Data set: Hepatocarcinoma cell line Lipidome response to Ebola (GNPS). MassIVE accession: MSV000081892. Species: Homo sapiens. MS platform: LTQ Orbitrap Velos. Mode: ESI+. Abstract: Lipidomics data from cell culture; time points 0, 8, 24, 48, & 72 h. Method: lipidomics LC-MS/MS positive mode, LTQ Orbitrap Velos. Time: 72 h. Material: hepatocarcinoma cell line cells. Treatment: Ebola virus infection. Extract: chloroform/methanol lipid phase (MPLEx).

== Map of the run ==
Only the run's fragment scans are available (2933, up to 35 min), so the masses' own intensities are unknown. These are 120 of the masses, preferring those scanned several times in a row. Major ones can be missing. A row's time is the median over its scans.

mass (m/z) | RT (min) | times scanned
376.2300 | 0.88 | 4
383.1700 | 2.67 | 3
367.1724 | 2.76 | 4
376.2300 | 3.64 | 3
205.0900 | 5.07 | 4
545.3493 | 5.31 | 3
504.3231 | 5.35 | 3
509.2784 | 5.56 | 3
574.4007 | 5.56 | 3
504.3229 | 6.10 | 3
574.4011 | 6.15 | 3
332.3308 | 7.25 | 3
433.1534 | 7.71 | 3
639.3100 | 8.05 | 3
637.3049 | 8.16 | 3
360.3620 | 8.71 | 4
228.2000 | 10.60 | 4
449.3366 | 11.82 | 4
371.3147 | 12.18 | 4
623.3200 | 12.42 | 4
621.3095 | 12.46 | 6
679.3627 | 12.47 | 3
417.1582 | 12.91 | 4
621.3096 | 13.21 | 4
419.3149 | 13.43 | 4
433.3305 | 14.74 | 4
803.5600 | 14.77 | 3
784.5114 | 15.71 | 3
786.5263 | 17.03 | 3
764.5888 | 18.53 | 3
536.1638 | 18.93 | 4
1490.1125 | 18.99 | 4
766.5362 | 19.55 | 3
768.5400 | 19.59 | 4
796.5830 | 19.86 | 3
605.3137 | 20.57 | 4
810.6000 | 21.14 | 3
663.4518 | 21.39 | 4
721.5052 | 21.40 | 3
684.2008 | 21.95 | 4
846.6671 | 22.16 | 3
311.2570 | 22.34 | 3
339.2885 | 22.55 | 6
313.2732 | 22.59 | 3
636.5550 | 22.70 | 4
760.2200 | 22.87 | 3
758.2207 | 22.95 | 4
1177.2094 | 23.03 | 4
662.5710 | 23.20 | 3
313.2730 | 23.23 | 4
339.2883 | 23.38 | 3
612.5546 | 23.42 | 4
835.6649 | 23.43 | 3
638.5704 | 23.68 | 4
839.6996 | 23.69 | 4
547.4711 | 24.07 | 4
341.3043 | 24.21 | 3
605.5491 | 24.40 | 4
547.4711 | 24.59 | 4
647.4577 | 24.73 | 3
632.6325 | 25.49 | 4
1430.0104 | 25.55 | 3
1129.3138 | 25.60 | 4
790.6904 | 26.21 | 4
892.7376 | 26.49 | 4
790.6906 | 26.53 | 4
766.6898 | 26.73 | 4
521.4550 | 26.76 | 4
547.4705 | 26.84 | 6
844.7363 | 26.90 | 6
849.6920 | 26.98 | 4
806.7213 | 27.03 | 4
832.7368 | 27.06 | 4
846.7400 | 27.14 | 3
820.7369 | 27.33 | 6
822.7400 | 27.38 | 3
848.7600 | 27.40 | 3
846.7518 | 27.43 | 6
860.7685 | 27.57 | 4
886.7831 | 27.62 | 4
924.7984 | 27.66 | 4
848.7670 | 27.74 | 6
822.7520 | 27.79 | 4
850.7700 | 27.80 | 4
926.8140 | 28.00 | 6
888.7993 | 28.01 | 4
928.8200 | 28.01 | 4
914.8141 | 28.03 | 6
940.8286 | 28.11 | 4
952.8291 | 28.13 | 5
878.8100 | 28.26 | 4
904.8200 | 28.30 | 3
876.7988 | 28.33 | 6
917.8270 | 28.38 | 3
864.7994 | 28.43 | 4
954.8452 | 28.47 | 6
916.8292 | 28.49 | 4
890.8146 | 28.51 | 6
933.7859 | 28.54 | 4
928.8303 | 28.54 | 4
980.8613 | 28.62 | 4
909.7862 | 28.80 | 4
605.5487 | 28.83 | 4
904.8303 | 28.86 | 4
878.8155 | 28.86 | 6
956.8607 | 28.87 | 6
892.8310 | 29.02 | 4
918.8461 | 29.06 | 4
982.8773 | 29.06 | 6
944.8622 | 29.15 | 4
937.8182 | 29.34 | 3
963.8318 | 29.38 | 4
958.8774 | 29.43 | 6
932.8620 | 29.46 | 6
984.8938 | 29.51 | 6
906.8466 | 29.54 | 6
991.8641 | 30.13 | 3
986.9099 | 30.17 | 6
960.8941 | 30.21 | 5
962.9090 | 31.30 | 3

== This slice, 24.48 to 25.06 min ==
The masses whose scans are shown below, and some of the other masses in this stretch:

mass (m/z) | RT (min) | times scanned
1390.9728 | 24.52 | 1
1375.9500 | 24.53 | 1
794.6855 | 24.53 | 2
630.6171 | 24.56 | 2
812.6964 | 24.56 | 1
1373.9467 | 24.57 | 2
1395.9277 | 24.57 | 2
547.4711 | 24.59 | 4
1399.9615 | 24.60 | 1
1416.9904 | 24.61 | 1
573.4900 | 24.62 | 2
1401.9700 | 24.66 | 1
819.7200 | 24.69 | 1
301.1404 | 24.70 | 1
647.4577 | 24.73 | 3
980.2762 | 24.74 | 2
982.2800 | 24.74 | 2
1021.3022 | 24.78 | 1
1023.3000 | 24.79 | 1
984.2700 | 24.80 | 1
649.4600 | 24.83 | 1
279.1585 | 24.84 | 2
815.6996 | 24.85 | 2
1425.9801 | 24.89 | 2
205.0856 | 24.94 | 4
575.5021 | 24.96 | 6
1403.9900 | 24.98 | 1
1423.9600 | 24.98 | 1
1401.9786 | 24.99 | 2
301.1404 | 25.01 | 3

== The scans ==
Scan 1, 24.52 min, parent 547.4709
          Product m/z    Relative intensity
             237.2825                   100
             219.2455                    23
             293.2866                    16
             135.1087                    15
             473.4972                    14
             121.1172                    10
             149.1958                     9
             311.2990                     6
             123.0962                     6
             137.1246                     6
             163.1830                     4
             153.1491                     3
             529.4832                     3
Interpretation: Composition C35H63O4+; not identified further. This scan alone may not settle the call. Much of the strong signal is not assigned to this ion.

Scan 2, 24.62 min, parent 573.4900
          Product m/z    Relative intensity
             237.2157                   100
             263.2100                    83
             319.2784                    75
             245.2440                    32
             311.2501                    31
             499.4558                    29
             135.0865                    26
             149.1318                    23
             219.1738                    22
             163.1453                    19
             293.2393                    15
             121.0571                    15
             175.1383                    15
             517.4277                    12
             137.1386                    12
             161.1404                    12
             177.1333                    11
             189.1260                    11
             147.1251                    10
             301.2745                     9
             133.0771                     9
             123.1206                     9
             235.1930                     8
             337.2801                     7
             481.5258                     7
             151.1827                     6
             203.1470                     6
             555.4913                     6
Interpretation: Losses from the precursor: C4H8 to 517.4277. Small ions: 149.1318 C11H17+. Formula: undetermined. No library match.

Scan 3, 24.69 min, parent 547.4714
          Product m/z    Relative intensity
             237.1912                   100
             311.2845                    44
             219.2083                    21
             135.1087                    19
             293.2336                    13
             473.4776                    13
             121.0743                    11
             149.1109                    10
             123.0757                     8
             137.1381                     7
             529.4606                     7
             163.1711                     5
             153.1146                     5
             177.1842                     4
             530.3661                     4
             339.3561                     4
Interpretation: Composition C35H63O4+; not identified further. This scan alone may not settle the call. Much of the strong signal is not assigned to this ion.

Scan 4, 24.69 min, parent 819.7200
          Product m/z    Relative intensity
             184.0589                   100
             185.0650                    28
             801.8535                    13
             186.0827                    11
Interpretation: Best ion formula, uncertain: C47H98N2O6P+. The selected precursor is its M+2 isotope peak.

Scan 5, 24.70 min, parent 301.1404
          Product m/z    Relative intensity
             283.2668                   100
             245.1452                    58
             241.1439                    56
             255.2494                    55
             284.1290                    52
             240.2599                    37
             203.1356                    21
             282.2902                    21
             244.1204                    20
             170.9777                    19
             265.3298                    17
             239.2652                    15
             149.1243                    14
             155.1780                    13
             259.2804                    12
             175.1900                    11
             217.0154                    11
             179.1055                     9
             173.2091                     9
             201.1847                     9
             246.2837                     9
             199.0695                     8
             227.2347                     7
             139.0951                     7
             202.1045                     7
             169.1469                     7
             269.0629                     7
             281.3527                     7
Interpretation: Best ion formula, uncertain: C16H22NaO4+. Much of the strong signal is not assigned to this ion.

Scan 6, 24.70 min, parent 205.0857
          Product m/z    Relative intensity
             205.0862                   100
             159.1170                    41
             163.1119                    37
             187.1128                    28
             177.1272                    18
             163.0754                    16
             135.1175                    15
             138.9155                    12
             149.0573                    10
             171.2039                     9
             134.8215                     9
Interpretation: Best ion formula, uncertain: C12H13O3+. This scan alone may not settle the call.

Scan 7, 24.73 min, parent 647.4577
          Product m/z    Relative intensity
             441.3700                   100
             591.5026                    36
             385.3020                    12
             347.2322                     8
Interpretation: Composition C42H64O3P+; not identified further. This scan alone may not settle the call.

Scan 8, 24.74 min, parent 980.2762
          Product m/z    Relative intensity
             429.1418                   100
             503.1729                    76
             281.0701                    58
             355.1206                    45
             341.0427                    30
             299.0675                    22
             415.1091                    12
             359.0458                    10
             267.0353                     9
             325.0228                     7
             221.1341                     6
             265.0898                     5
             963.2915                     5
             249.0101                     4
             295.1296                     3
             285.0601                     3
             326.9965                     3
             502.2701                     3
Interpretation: Likely siloxane background ion. This scan alone may not settle the call.

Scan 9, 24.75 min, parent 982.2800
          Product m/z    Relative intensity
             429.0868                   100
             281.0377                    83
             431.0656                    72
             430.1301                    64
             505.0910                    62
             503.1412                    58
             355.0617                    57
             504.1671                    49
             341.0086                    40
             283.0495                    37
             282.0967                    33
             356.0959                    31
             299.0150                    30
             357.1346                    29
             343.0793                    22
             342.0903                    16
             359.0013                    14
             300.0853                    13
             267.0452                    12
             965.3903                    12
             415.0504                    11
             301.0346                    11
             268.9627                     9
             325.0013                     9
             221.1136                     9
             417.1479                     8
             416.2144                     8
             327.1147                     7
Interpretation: Best ion formula, uncertain: C43H52NO25+.
Peaks: 282.0967 C13H16NO6+; 301.0346 C15H9O7+; 357.1346 C23H19NO3+•; 415.0504 C16H15O13+; 417.1479 C29H21O3+; 429.0868 C14H21O15+; 431.0656 C13H19O16+; 504.1671 C28H26NO8+; 505.0910 C30H17O8+

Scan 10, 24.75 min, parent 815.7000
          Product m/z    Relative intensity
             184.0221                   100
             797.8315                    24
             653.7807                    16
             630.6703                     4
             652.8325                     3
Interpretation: Composition C47H96N2O6P+; not identified further. This scan alone may not settle the call. Much of the strong signal is not assigned to this ion.

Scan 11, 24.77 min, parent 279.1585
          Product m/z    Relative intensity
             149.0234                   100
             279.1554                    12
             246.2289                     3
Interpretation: Ion C16H23O4+, likely [M+H]+ of C16H22O4; structure open. Likely class: Benzene and substituted derivatives.
Structure candidates for C16H22O4 [M+H]+, most likely first: 0.28 Dibutyl phthalate, CCCCOC(=O)c1ccccc1C(=O)OCCCC; 0.08 Diisobutyl phthalate, CC(C)COC(=O)c1ccccc1C(=O)OCC(C)C; 0.07 Octyl hydrogen phthalate, CCCCCCCCOC(=O)c1ccccc1C(=O)O; 0.03 2-Methyl butyl propyl phthalate, CCCOC(=O)c1ccccc1C(=O)OCC(C)CC; 0.54 other
Peaks: 149.0234 C8H5O3+

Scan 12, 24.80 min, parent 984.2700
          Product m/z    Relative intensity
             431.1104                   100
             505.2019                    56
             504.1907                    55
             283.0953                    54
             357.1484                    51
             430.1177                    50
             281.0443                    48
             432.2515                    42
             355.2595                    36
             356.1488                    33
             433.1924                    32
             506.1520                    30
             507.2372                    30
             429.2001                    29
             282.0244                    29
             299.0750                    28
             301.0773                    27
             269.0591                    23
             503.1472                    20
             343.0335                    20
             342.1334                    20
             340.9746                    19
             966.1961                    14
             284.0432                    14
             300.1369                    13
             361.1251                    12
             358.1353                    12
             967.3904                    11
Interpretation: Likely siloxane background ion. This scan alone may not settle the call.

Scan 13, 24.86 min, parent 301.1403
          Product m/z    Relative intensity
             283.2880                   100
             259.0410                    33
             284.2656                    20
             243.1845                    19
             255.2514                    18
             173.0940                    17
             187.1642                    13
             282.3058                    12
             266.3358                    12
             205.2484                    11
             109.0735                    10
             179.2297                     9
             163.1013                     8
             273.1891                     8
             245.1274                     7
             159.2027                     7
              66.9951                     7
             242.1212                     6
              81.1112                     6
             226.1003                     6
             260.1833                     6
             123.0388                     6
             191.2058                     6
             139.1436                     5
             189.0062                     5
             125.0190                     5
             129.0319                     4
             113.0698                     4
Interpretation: Best ion formula, uncertain: C16H22NaO4+. This scan alone may not settle the call. Much of the strong signal is not assigned to this ion.

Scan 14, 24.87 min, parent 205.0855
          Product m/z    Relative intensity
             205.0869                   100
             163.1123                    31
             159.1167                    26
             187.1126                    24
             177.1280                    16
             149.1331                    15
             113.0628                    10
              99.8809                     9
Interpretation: Best ion formula, uncertain: C12H13O3+. This scan alone may not settle the call.

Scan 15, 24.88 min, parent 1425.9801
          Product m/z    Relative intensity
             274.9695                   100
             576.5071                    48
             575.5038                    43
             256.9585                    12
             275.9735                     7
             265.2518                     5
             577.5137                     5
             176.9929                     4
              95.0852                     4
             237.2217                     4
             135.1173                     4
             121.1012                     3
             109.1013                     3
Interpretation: A weak lead: CL 68:3, C77H144O17P2, [M+Na]+.
Peaks: 95.0852 C7H11+; 176.9929 C3H7NaO5P+; 237.2217 C16H29O+; 256.9585 C3H8NaO8P2+; 265.2518 C18H33O+; 274.9695 C3H10NaO9P2+

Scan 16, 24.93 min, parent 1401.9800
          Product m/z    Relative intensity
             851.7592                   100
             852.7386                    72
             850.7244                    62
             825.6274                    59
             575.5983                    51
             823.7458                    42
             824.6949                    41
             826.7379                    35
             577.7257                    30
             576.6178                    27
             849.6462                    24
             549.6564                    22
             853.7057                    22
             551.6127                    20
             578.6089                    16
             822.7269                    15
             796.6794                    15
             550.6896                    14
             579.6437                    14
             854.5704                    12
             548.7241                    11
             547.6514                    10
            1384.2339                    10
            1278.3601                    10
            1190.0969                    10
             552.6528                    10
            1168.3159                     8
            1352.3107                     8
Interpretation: Best ion formula, uncertain: C77H143O17P2+. Another ion of the same compound would help confirm this. Much of the strong signal is not assigned to this ion.

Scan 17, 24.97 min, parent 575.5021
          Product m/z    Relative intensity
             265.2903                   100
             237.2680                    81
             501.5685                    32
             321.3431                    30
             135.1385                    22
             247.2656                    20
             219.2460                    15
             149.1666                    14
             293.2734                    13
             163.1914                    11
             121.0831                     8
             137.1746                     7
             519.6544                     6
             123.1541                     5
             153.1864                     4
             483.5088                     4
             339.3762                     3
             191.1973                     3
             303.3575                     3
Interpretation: Best ion formula, uncertain: C37H67O4+. Much of the strong signal is not assigned to this ion.

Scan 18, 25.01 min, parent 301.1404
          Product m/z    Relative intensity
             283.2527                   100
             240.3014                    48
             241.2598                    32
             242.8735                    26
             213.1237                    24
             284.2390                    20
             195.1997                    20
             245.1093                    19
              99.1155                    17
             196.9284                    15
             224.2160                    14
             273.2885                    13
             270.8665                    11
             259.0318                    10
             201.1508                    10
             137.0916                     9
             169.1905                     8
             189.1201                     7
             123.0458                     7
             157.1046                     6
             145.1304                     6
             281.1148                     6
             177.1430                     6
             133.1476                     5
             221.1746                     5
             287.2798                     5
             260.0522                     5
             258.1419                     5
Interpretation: Best ion formula, uncertain: C16H22NaO4+. This scan alone may not settle the call. Much of the strong signal is not assigned to this ion.

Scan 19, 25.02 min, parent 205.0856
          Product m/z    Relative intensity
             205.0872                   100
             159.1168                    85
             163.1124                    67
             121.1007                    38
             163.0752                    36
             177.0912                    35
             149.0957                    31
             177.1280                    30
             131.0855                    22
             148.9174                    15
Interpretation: Best ion formula, uncertain: C12H13O3+. Possibly formed in the source.

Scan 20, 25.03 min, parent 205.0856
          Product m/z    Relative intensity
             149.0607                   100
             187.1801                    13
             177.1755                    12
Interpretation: Best ion formula, uncertain: C12H13O3+. Possibly formed in the source.

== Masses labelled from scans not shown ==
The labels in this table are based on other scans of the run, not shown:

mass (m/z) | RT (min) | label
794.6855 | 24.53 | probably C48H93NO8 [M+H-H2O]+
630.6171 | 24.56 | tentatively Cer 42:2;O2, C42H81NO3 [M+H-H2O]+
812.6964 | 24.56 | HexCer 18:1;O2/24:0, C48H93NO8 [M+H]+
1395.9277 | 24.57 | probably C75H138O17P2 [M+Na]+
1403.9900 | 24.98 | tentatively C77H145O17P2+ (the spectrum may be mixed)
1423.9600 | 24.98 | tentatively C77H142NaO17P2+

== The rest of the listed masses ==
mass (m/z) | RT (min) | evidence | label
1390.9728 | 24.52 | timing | probably [M+NH4]+ of the molecule that gives 1395.9277 (C75H138O17P2)
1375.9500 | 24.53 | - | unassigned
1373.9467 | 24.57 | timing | probably [M+H]+ of the molecule that gives 1395.9277 (C75H138O17P2)
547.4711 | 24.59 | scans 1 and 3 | probably C35H63O4+ (the spectrum may be mixed)
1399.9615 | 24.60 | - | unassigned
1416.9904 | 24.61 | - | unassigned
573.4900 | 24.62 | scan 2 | unassigned
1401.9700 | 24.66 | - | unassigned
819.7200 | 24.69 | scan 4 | perhaps an isotope peak of C47H98N2O6P+
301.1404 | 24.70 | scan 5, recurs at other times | tentatively C16H22NaO4+ (the spectrum may be mixed) (perhaps background, or a peak's tail)
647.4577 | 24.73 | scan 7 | probably C42H64O3P+
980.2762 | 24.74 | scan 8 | probably a siloxane background ion
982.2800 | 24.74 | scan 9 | tentatively C43H52NO25+
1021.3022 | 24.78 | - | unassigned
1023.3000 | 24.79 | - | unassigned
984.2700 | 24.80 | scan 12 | probably a siloxane background ion
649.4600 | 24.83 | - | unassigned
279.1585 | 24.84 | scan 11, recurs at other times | probably C16H22O4 [M+H]+ (perhaps background, or a peak's tail)
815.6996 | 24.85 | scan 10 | probably C47H96N2O6P+ (the spectrum may be mixed)
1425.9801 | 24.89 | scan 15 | tentatively CL 68:3, C77H144O17P2 [M+Na]+
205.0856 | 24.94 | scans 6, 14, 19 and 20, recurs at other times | tentatively C12H13O3+ (perhaps background, or a peak's tail)
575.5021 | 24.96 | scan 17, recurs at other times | tentatively C37H67O4+ (the spectrum may be mixed) (perhaps background, or a peak's tail)
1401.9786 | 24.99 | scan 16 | tentatively C77H143O17P2+ (the spectrum may be mixed)
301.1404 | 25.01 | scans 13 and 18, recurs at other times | tentatively C16H22NaO4+ (the spectrum may be mixed) (perhaps background, or a peak's tail)

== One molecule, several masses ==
- At 24.57 min, 3 masses probably come from one molecule, C75H138O17P2: 1395.9277 [M+Na]+, 1373.9467 [M+H]+ and 1390.9728 [M+NH4]+.